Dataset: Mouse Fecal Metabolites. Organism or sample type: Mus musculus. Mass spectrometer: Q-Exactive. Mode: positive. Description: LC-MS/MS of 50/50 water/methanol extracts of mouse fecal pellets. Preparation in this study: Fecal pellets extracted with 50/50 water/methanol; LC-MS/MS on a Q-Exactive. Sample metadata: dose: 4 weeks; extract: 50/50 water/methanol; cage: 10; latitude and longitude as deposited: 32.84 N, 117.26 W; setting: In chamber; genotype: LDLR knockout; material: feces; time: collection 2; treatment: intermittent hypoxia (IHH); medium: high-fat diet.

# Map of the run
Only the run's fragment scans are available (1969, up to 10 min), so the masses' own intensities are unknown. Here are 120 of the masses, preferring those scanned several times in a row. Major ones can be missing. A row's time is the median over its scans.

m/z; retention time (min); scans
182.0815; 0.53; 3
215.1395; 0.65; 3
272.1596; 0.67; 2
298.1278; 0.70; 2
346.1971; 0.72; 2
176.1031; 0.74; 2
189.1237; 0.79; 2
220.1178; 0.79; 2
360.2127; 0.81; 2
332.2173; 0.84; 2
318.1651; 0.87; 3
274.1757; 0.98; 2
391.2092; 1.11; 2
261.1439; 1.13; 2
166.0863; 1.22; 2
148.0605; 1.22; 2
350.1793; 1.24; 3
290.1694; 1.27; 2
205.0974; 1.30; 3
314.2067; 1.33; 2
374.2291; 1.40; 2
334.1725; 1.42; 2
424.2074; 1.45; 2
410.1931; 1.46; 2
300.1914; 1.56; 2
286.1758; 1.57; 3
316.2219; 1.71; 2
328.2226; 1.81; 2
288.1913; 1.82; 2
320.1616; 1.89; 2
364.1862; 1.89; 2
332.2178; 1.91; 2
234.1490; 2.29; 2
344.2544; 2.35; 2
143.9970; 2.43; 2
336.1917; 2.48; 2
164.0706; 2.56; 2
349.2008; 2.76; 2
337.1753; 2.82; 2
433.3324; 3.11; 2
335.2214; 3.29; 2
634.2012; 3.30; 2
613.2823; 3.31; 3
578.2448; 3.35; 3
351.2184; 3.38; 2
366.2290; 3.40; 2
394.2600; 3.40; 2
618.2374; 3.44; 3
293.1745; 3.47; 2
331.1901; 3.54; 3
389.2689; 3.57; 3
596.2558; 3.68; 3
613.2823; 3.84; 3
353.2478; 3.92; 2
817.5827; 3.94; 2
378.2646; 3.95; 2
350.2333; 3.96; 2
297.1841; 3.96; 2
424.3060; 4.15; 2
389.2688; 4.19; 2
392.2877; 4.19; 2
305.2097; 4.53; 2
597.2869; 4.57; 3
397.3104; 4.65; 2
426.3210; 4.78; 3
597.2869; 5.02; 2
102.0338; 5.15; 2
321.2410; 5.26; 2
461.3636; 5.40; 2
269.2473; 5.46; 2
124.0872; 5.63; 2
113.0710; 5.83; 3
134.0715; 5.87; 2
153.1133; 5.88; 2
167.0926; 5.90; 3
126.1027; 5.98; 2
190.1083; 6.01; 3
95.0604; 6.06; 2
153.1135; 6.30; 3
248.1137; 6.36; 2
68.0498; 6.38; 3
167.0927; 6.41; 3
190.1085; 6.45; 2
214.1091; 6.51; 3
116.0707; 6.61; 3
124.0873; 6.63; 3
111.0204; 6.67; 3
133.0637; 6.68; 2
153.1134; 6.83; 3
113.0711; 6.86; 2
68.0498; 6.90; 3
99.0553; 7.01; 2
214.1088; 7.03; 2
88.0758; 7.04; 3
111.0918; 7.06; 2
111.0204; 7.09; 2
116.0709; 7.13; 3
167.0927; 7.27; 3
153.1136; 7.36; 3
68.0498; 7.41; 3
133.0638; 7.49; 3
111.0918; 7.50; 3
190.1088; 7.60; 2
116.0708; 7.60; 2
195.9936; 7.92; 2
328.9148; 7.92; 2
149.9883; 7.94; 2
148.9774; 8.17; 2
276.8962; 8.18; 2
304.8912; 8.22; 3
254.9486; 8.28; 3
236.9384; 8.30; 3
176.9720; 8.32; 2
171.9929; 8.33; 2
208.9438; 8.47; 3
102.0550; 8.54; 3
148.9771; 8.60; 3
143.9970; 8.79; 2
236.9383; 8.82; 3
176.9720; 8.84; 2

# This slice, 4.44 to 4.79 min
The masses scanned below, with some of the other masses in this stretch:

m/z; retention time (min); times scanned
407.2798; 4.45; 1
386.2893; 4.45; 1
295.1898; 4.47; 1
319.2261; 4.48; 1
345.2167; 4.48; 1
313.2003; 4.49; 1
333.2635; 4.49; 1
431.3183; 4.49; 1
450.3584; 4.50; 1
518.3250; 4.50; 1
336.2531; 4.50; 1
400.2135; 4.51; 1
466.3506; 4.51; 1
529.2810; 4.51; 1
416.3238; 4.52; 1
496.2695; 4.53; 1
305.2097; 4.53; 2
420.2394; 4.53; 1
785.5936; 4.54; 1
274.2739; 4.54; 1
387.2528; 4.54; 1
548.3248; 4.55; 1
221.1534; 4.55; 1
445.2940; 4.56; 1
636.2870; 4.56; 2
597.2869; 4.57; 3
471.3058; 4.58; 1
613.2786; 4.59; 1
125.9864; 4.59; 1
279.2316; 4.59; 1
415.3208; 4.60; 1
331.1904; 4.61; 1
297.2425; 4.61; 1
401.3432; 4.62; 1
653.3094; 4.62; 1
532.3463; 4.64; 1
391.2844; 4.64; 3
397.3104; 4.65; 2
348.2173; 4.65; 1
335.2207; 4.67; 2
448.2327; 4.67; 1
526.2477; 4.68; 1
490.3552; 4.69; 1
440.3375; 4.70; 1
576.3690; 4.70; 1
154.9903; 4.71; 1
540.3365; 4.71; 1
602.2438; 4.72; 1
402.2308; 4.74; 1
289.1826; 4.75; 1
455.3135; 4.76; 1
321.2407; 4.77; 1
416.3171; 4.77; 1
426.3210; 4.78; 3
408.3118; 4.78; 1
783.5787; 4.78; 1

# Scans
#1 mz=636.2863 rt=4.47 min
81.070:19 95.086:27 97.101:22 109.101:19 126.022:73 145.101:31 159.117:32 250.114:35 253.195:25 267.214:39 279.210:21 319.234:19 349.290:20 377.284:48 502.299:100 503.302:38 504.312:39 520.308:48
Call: Small ions: 159.117 C12H15+, 145.101 C11H13+, 109.101 C8H13+, 97.101 C7H13+, 95.086 C7H11+, 81.070 C6H9+.

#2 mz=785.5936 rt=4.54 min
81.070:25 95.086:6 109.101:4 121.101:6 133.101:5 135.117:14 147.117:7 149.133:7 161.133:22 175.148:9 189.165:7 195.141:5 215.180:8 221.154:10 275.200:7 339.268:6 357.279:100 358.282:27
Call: The ion is C48H81O8+. Confidence 1.00.
Annotated peaks:
  81.070 C6H9+
  95.086 C7H11+
  109.101 C8H13+
  121.101 C9H13+
  133.101 C10H13+
  135.117 C10H15+
  147.117 C11H15+
  149.133 C11H17+
  161.133 C12H17+
  175.148 C13H19+
  189.165 C14H21+
  215.180 C16H23+
  221.154 C14H21O2+
  275.200 C18H27O2+
  339.268 C24H35O+
  357.279 C24H37O2+

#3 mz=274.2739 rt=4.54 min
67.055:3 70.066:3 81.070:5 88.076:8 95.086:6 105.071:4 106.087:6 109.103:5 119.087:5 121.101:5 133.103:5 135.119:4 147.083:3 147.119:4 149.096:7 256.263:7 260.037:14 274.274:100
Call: The ion is C16H36NO2+.

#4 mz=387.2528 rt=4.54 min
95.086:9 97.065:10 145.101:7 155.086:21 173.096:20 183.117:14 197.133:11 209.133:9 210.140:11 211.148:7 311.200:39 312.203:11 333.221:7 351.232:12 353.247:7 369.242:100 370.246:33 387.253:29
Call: The ion is C24H35O4+. Confidence 1.00. Class: Steroids and steroid derivatives.
Structure candidates, most likely first:
  12alpha-hydroxy-3-oxochola-4,6-dien-24-oate, CC(CCC(=O)O)C1CCC2C3C=CC4=CC(=O)CCC4(C)C3CC(O)C12C as [M+H]+ (0.30)
  7alpha,12alpha-dihydroxy-3-oxochol-4-en-24-oate, CC(CCC(=O)O)C1CCC2C3C(O)CC4=CC(=O)CCC4(C)C3CC(O)C12C as [M+H-H2O]+ (0.05)
  other (0.65)
Annotated peaks:
  95.086 C7H11+
  97.065 C6H9O+
  145.101 C11H13+
  155.086 C12H11+
  173.096 C12H13O+
  183.117 C14H15+
  197.133 C15H17+
  209.133 C16H17+
  210.140 C16H18+•
  211.148 C16H19+
  311.200 C21H27O2+
  333.221 C24H29O+
  351.232 C24H31O2+
  369.242 C24H33O3+
  387.253 C24H35O4+ precursor

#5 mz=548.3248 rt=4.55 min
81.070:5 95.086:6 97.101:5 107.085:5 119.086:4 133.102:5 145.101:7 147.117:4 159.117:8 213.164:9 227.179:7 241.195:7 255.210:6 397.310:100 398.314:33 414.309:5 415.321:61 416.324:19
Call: Ion C27H50NO8S+, likely [M+NH4]+ of C27H46O8S; structure open.

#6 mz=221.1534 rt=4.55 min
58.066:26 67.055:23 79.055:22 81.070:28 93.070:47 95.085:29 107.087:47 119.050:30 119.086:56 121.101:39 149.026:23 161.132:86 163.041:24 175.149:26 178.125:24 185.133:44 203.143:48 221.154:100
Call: The ion is C14H21O2+. Confidence 1.00.
Annotated peaks:
  67.055 C5H7+
  79.055 C6H7+
  81.070 C6H9+
  93.070 C7H9+
  95.085 C7H11+
  119.050 C8H7O+
  119.086 C9H11+
  121.101 C9H13+
  161.132 C12H17+
  175.149 C13H19+
  185.133 C14H17+
  203.143 C14H19O+
  221.154 C14H21O2+ precursor

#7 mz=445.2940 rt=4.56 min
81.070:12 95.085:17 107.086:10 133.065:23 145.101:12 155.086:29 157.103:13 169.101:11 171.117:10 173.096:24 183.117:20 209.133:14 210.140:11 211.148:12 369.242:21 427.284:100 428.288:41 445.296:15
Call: The ion is C27H41O5+. Confidence 1.00. Class: Steroids and steroid derivatives.
Annotated peaks:
  81.070 C6H9+
  95.085 C7H11+
  107.086 C8H11+
  133.065 C9H9O+
  145.101 C11H13+
  155.086 C12H11+
  169.101 C13H13+
  171.117 C13H15+
  173.096 C12H13O+
  183.117 C14H15+
  209.133 C16H17+
  210.140 C16H18+•
  211.148 C16H19+
  369.242 C24H33O3+
  427.284 C27H39O4+
  445.296 C27H41O5+ precursor

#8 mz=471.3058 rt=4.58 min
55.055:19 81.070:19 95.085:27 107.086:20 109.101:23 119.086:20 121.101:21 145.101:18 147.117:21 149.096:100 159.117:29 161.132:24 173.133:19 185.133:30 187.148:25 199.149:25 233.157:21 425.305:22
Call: Tentative formulas, best first: C24H43N2O7+, score 0.25. Small ions: 173.133 C13H17+, 161.132 C12H17+, 159.117 C12H15+, 147.117 C11H15+, 145.101 C11H13+, 121.101 C9H13+, 119.086 C9H11+, 109.101 C8H13+, 107.086 C8H11+, 95.085 C7H11+, 81.070 C6H9+, 55.055 C4H7+.

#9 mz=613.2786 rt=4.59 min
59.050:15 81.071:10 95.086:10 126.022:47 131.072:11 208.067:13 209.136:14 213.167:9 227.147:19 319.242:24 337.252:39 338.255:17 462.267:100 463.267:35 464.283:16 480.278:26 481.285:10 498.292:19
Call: Tentatively 3-Sulfocholyltaurine, CC(CCC(=O)NCCS(=O)(=O)O)C1CCC2C3C(O)CC4CC(OS(=O)(=O)O)CCC4(C)C3CC(O)C12C or a related isomer (C26H45NO10S2, [M+NH4]+). Confidence 0.52. Class: Steroids and steroid derivatives.
Structure candidates for C26H45NO10S2 [M+NH4]+, most likely first:
  3-Sulfocholyltaurine, CC(CCC(=O)NCCS(=O)(=O)O)C1CCC2C3C(O)CC4CC(OS(=O)(=O)O)CCC4(C)C3CC(O)C12C (0.28)
  CC(CCC(=O)NCCS(=O)(=O)O)C1CCC2C3C(OS(=O)(=O)O)CC4CC(O)CCC4(C)C3CC(O)C12C (0.14)
  CC(CCC(=O)NCCS(=O)(=O)O)C1CCC2C3C(O)CC4CC(O)CCC4(C)C3CC(OS(=O)(=O)O)C12C (in silico) (0.03)
  other (0.55)
Annotated peaks:
  59.050 C3H7O+
  81.071 C6H9+
  95.086 C7H11+
  126.022 C2H8NO3S+
  208.067 C10H12N2OS+•
  209.136 C13H21S+
  213.167 C13H25S+
  227.147 C13H23OS+
  462.267 C22H40NO9+
  464.283 C22H42NO9+
  480.278 C22H42NO10+
  481.285 C23H45O8S+
  498.292 C23H48NO6S2+

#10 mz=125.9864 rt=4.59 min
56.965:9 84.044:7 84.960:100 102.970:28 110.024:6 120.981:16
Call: Likely calcium adduct ion: CaC3H4NO2+. Confidence 0.65.

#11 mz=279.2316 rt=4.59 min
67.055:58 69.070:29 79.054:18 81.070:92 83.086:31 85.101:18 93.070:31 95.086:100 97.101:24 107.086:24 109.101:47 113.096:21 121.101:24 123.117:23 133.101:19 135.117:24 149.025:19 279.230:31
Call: The ion is C18H31O2+. Confidence 1.00. Class: Fatty Acyls.
Annotated peaks:
  67.055 C5H7+
  69.070 C5H9+
  79.054 C6H7+
  81.070 C6H9+
  83.086 C6H11+
  85.101 C6H13+
  93.070 C7H9+
  95.086 C7H11+
  97.101 C7H13+
  107.086 C8H11+
  109.101 C8H13+
  113.096 C7H13O+
  121.101 C9H13+
  123.117 C9H15+
  133.101 C10H13+
  135.117 C10H15+
  279.230 C18H31O2+ precursor

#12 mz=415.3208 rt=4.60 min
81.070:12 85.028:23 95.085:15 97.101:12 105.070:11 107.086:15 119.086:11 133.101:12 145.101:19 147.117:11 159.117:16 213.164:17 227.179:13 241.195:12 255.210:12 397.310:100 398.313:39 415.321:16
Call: The ion is C27H43O3+. Confidence 1.00. Class: Steroids and steroid derivatives.
Annotated peaks:
  81.070 C6H9+
  85.028 C4H5O2+
  95.085 C7H11+
  97.101 C7H13+
  105.070 C8H9+
  107.086 C8H11+
  119.086 C9H11+
  133.101 C10H13+
  145.101 C11H13+
  147.117 C11H15+
  159.117 C12H15+
  213.164 C16H21+
  227.179 C17H23+
  241.195 C18H25+
  255.210 C19H27+
  397.310 C27H41O2+
  415.321 C27H43O3+ precursor

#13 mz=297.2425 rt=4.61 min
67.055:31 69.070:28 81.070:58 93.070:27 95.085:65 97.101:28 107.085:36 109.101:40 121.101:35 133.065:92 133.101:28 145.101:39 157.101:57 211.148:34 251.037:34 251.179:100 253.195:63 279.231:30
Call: The ion is C18H33O3+. Confidence 1.00.
Annotated peaks:
  67.055 C5H7+
  69.070 C5H9+
  81.070 C6H9+
  93.070 C7H9+
  95.085 C7H11+
  97.101 C7H13+
  107.085 C8H11+
  109.101 C8H13+
  121.101 C9H13+
  133.065 C9H9O+
  133.101 C10H13+
  145.101 C11H13+
  157.101 C12H13+
  279.231 C18H31O2+

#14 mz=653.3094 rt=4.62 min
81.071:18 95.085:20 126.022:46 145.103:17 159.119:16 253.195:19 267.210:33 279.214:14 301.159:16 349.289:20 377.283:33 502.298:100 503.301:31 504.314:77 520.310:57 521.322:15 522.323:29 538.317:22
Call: Ion formula probably C40H45O8+. Another ion of the same compound would help confirm this. Much of the strong signal is not assigned to this ion.

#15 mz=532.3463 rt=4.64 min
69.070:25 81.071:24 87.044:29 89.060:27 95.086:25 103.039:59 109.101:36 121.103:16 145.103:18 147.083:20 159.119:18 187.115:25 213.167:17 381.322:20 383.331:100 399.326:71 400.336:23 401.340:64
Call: Small ions: 109.101 C8H13+, 103.039 C4H7O3+, 95.086 C7H11+, 89.060 C4H9O2+, 87.044 C4H7O2+, 81.071 C6H9+, 69.070 C5H9+. Often a marker: 89.060 (polyethylene glycol unit); isomers are possible.

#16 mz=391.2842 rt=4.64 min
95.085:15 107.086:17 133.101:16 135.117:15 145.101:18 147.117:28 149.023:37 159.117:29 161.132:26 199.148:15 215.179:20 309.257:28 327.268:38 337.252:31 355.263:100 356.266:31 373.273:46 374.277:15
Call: [M+H]+, C24H38O4, CC(CCC(=O)O)C1CCC2C3CCC4CC(O)CCC4(C)C3CC(=O)C12C, 12-Ketolithocholic acid [level 2]. (Steroids and steroid derivatives).
Annotated peaks:
  95.085 C7H11+
  107.086 C8H11+
  133.101 C10H13+
  135.117 C10H15+
  145.101 C11H13+
  147.117 C11H15+
  159.117 C12H15+
  161.132 C12H17+
  199.148 C15H19+
  215.179 C16H23+
  309.257 C23H33+
  327.268 C23H35O+
  337.252 C24H33O+
  355.263 C24H35O2+
  373.273 C24H37O3+

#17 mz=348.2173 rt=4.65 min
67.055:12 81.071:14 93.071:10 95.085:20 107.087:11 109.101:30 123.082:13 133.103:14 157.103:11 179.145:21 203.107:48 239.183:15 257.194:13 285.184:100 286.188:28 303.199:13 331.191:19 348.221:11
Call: Ion C20H30NO4+, likely [M+NH4]+ of C20H26O4; structure open. Confidence 0.92. Class: Prenol lipids.
Structure candidates for C20H26O4 [M+NH4]+, most likely first:
  CC(C(=O)O)c1ccc2c(c1)CCC1C(C)(C(=O)O)CCCC21C (0.36)
  other (0.64)
Annotated peaks:
  67.055 C5H7+
  81.071 C6H9+
  93.071 C7H9+
  95.085 C7H11+
  107.087 C8H11+
  109.101 C8H13+
  203.107 C13H15O2+
  285.184 C19H25O2+
  331.191 C20H27O4+
  348.221 C20H30NO4+ precursor

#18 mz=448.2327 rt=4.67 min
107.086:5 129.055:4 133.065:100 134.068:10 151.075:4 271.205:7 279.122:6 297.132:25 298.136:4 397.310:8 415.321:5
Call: Ion C24H34NO7+, likely [M+NH4]+ of C24H30O7; structure open. Confidence 0.87.
Annotated peaks:
  107.086 C8H11+
  129.055 C6H9O3+
  133.065 C9H9O+
  151.075 C9H11O2+
  271.205 C19H27O+
  279.122 C15H19O5+
  297.132 C15H21O6+

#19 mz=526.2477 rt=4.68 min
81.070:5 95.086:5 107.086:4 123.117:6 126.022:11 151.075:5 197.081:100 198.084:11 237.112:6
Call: Small ions: 123.117 C9H15+, 95.086 C7H11+.

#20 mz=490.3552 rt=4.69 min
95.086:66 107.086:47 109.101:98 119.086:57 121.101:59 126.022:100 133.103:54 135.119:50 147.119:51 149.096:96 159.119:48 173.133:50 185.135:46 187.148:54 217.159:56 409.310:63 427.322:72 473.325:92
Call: The ion is C29H48NO5+. This scan alone may not settle the call. Confidence 0.93.
Annotated peaks:
  95.086 C7H11+
  107.086 C8H11+
  109.101 C8H13+
  119.086 C9H11+
  121.101 C9H13+
  149.096 C10H13O+
  173.133 C13H17+
  187.148 C14H19+
  217.159 C15H21O+
  409.310 C28H41O2+
  427.322 C28H43O3+
  473.325 C29H45O5+

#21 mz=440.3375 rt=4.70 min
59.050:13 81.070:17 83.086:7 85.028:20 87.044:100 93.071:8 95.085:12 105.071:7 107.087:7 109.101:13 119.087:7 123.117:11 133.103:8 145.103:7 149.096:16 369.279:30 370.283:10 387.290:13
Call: Ion C25H46NO5+, likely [M+NH4]+ of C25H42O5; structure open. Confidence 0.87. Class: Steroids and steroid derivatives. This scan alone may not settle the call.
Structure candidates for C25H42O5 [M+NH4]+, most likely first:
  CC(CC(C)C1CCC2C3C(O)CC4CC(O)CCC4(C)C3CC(O)C12C)C(=O)O (0.05)
  CCC1C(O)C2C3CCC(C(C)CC(=O)O)C3(C)CC(O)C2C2(C)CCC(O)CC12 (0.03)
  7-Methyl-cholic acid, CC(CCC(=O)O)C1CCC2C3C(CC(O)C12C)C1(C)CCC(O)CC1CC3(C)O (0.03)
  other (0.89)
Annotated peaks:
  59.050 C3H7O+
  81.070 C6H9+
  83.086 C6H11+
  85.028 C4H5O2+
  87.044 C4H7O2+
  93.071 C7H9+
  95.085 C7H11+
  105.071 C8H9+
  107.087 C8H11+
  109.101 C8H13+
  123.117 C9H15+
  149.096 C10H13O+
  369.279 C25H37O2+
  387.290 C25H39O3+

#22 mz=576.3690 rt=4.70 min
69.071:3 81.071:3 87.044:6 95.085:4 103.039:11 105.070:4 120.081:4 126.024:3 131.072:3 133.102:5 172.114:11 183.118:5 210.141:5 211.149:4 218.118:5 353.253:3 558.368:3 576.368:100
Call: Small ions: 133.102 C10H13+, 120.081 C8H10N+, 105.070 C8H9+, 103.039 C4H7O3+, 95.085 C7H11+, 87.044 C4H7O2+, 81.071 C6H9+, 69.071 C5H9+. Often a marker: 120.081 (phenylalanine immonium); isomers are possible.

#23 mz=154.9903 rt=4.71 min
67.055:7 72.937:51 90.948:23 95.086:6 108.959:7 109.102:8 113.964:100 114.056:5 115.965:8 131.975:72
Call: Reads as inorganic or metal-containing ion. Confidence 0.80.

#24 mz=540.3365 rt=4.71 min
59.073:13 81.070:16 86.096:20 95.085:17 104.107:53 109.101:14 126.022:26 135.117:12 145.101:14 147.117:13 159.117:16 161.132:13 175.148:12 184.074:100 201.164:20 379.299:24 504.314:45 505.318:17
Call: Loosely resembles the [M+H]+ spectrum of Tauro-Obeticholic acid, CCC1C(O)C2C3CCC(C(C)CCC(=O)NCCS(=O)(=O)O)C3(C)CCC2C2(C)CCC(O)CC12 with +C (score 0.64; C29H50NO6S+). Tentative formulas, best first: C29H50NO6S+, score 0.34. Losses from the precursor: 2 H2O to 504.314. Small ions: 161.132 C12H17+, 159.117 C12H15+, 147.117 C11H15+, 145.101 C11H13+, 135.117 C10H15+, 109.101 C8H13+, 104.107 C5H14NO+, 95.085 C7H11+, 86.096 C5H12N+, 81.070 C6H9+. Often a marker: 104.107 (choline); isomers are possible.

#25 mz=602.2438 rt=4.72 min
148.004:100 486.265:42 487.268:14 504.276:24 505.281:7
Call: taurodeoxycholic acid 3-sulfate, CC(CCC(=O)NCCS(=O)(=O)O)C1CCC2C3CCC4CC(OS(=O)(=O)O)CCC4(C)C3CC(O)C12C or a close isomer (C26H45NO9S2, [M+Na]+). Confidence 0.96. Class: Steroids and steroid derivatives.
Structure candidates for C26H45NO9S2 [M+Na]+, most likely first:
  taurodeoxycholic acid 3-sulfate, CC(CCC(=O)NCCS(=O)(=O)O)C1CCC2C3CCC4CC(OS(=O)(=O)O)CCC4(C)C3CC(O)C12C (0.35)
  Taurochenodeoxycholic acid 3-sulfate, CC(CCC(=O)NCCS(=O)(=O)O)C1CCC2C3C(O)CC4CC(OS(=O)(=O)O)CCC4(C)C3CCC12C (0.08)
  Taurochenodeoxycholic acid 7-sulfate, CC(CCC(=O)NCCS(=O)(=O)O)C1CCC2C3C(OS(=O)(=O)O)CC4CC(O)CCC4(C)C3CCC12C (0.05)
  other (0.52)
Annotated peaks:
  504.276 C26H43NNaO5S+

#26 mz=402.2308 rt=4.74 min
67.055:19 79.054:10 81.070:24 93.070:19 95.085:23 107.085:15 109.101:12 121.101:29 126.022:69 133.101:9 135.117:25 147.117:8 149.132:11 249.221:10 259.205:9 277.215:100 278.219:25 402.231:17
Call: Tentatively the lipid FA 18:3;O amide of taurine (C20H35NO5S, [M+H]+). Confidence 0.62.
Annotated peaks:
  67.055 C5H7+
  79.054 C6H7+
  81.070 C6H9+
  93.070 C7H9+
  95.085 C7H11+
  107.085 C8H11+
  109.101 C8H13+
  121.101 C9H13+
  126.022 C2H8NO3S+
  133.101 C10H13+
  135.117 C10H15+
  147.117 C11H15+
  149.132 C11H17+
  249.221 C17H29O+
  259.205 C18H27O+
  277.215 C18H29O2+
  402.231 C20H36NO5S+ precursor

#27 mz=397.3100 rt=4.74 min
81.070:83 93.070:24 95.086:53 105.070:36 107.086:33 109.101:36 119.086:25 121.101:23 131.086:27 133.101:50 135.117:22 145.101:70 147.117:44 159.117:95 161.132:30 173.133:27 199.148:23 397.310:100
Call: The ion is C27H41O2+. Confidence 1.00. Class: Steroids and steroid derivatives.
Structure candidates, most likely first:
  3beta,7alpha-Dihydroxy-5-cholestenoate, CC(CCCC(C)C1CCC2C3C(O)C=C4CC(O)CCC4(C)C3CCC12C)C(=O)O as [M+H-2H2O]+ (0.22)
  CC(CCCC(C)C1CCC2C3C=CC4=CC(O)CCC4(C)C3CCC12C)C(=O)O as [M+H-H2O]+ (0.04)
  3beta,4beta-dihydroxycholest-5-en-26-oate, CC(CCCC(C)C1CCC2C3CC=C4C(O)C(O)CCC4(C)C3CCC12C)C(=O)O as [M+H-2H2O]+ (0.04)
  other (0.70)
Annotated peaks:
  81.070 C6H9+
  93.070 C7H9+
  95.086 C7H11+
  105.070 C8H9+
  107.086 C8H11+
  109.101 C8H13+
  119.086 C9H11+
  121.101 C9H13+
  131.086 C10H11+
  133.101 C10H13+
  135.117 C10H15+
  145.101 C11H13+
  147.117 C11H15+
  159.117 C12H15+
  161.132 C12H17+
  173.133 C13H17+
  199.148 C15H19+
  397.310 C27H41O2+ precursor

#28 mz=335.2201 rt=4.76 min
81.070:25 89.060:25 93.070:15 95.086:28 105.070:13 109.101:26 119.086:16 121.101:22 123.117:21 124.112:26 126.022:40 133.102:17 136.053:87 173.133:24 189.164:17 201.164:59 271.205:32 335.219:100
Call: Losses from the precursor: CH2O2 + H2O to 271.205. Small ions: 173.133 C13H17+, 133.102 C10H13+, 124.112 C8H14N+, 123.117 C9H15+, 121.101 C9H13+, 119.086 C9H11+, 109.101 C8H13+, 105.070 C8H9+, 95.086 C7H11+, 93.070 C7H9+, 89.060 C4H9O2+, 81.070 C6H9+. Often a marker: 89.060 (polyethylene glycol unit); isomers are possible.

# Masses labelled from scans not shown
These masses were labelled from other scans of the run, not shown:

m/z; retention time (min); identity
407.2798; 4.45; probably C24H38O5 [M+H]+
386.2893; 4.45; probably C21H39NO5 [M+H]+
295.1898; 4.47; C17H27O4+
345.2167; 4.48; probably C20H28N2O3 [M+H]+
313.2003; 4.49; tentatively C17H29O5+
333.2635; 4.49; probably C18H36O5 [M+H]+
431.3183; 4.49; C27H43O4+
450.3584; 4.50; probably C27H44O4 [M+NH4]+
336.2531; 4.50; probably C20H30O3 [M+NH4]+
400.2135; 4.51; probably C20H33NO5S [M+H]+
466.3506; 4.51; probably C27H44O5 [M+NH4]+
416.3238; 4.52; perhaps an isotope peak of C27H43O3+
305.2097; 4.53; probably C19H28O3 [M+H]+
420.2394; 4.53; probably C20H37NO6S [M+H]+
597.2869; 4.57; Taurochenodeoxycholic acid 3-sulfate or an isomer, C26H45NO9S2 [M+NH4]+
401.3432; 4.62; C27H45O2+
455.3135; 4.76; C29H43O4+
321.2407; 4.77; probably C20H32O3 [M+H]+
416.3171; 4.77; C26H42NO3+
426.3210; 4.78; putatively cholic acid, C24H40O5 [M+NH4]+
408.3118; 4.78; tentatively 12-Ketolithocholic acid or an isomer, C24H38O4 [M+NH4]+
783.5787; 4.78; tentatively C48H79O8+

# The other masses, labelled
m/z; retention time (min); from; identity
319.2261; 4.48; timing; probably [M+H]+ of the molecule that gives 336.2531 (C20H30O3)
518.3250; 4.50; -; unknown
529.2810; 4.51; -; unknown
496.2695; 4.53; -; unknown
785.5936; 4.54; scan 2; C48H81O8+
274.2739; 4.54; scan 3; probably C16H36NO2+
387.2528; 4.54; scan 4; C24H35O4+
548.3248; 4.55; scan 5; probably C27H46O8S [M+NH4]+
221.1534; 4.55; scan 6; C14H21O2+
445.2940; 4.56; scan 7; C27H41O5+
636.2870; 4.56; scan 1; unknown
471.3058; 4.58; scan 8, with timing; probably [M+Na]+ of the molecule that gives 466.3506 (C27H44O5)
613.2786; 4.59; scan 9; tentatively 3-Sulfocholyltaurine or an isomer, C26H45NO10S2 [M+NH4]+
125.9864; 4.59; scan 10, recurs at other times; probably a calcium adduct ion (perhaps background, or a peak's tail)
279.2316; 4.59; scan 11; C18H31O2+
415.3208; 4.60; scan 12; C27H43O3+
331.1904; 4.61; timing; probably [M+H]+ of the molecule that gives 348.2173 (C20H26O4)
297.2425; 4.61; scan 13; C18H33O3+
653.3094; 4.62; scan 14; tentatively C40H45O8+ (the spectrum may be mixed)
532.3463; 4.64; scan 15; unknown
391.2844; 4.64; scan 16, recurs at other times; putatively 12-Ketolithocholic acid, C24H38O4 [M+H]+ (perhaps background, or a peak's tail)
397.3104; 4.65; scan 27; C27H41O2+
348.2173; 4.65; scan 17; probably C20H26O4 [M+NH4]+
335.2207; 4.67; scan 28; unknown
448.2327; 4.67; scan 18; probably C24H30O7 [M+NH4]+
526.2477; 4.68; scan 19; unknown
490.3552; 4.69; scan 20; probably C29H48NO5+
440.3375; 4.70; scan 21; probably C25H42O5 [M+NH4]+
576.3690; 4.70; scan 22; unknown
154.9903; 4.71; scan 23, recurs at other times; probably an inorganic or metal-containing ion (perhaps background, or a peak's tail)
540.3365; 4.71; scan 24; unknown
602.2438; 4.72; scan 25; taurodeoxycholic acid 3-sulfate or an isomer, C26H45NO9S2 [M+Na]+
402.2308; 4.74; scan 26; tentatively FA 18:3;O amide of taurine, C20H35NO5S [M+H]+
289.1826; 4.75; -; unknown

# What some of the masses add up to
- At 4.50 min, 2 masses probably come from one molecule, C20H30O3: 336.2531 [M+NH4]+ and 319.2261 [M+H]+.
- At 4.51 min, 2 masses probably come from one molecule, C27H44O5: 466.3506 [M+NH4]+ and 471.3058 [M+Na]+.
- At 4.65 min, 2 masses probably come from one molecule, C20H26O4: 348.2173 [M+NH4]+ and 331.1904 [M+H]+.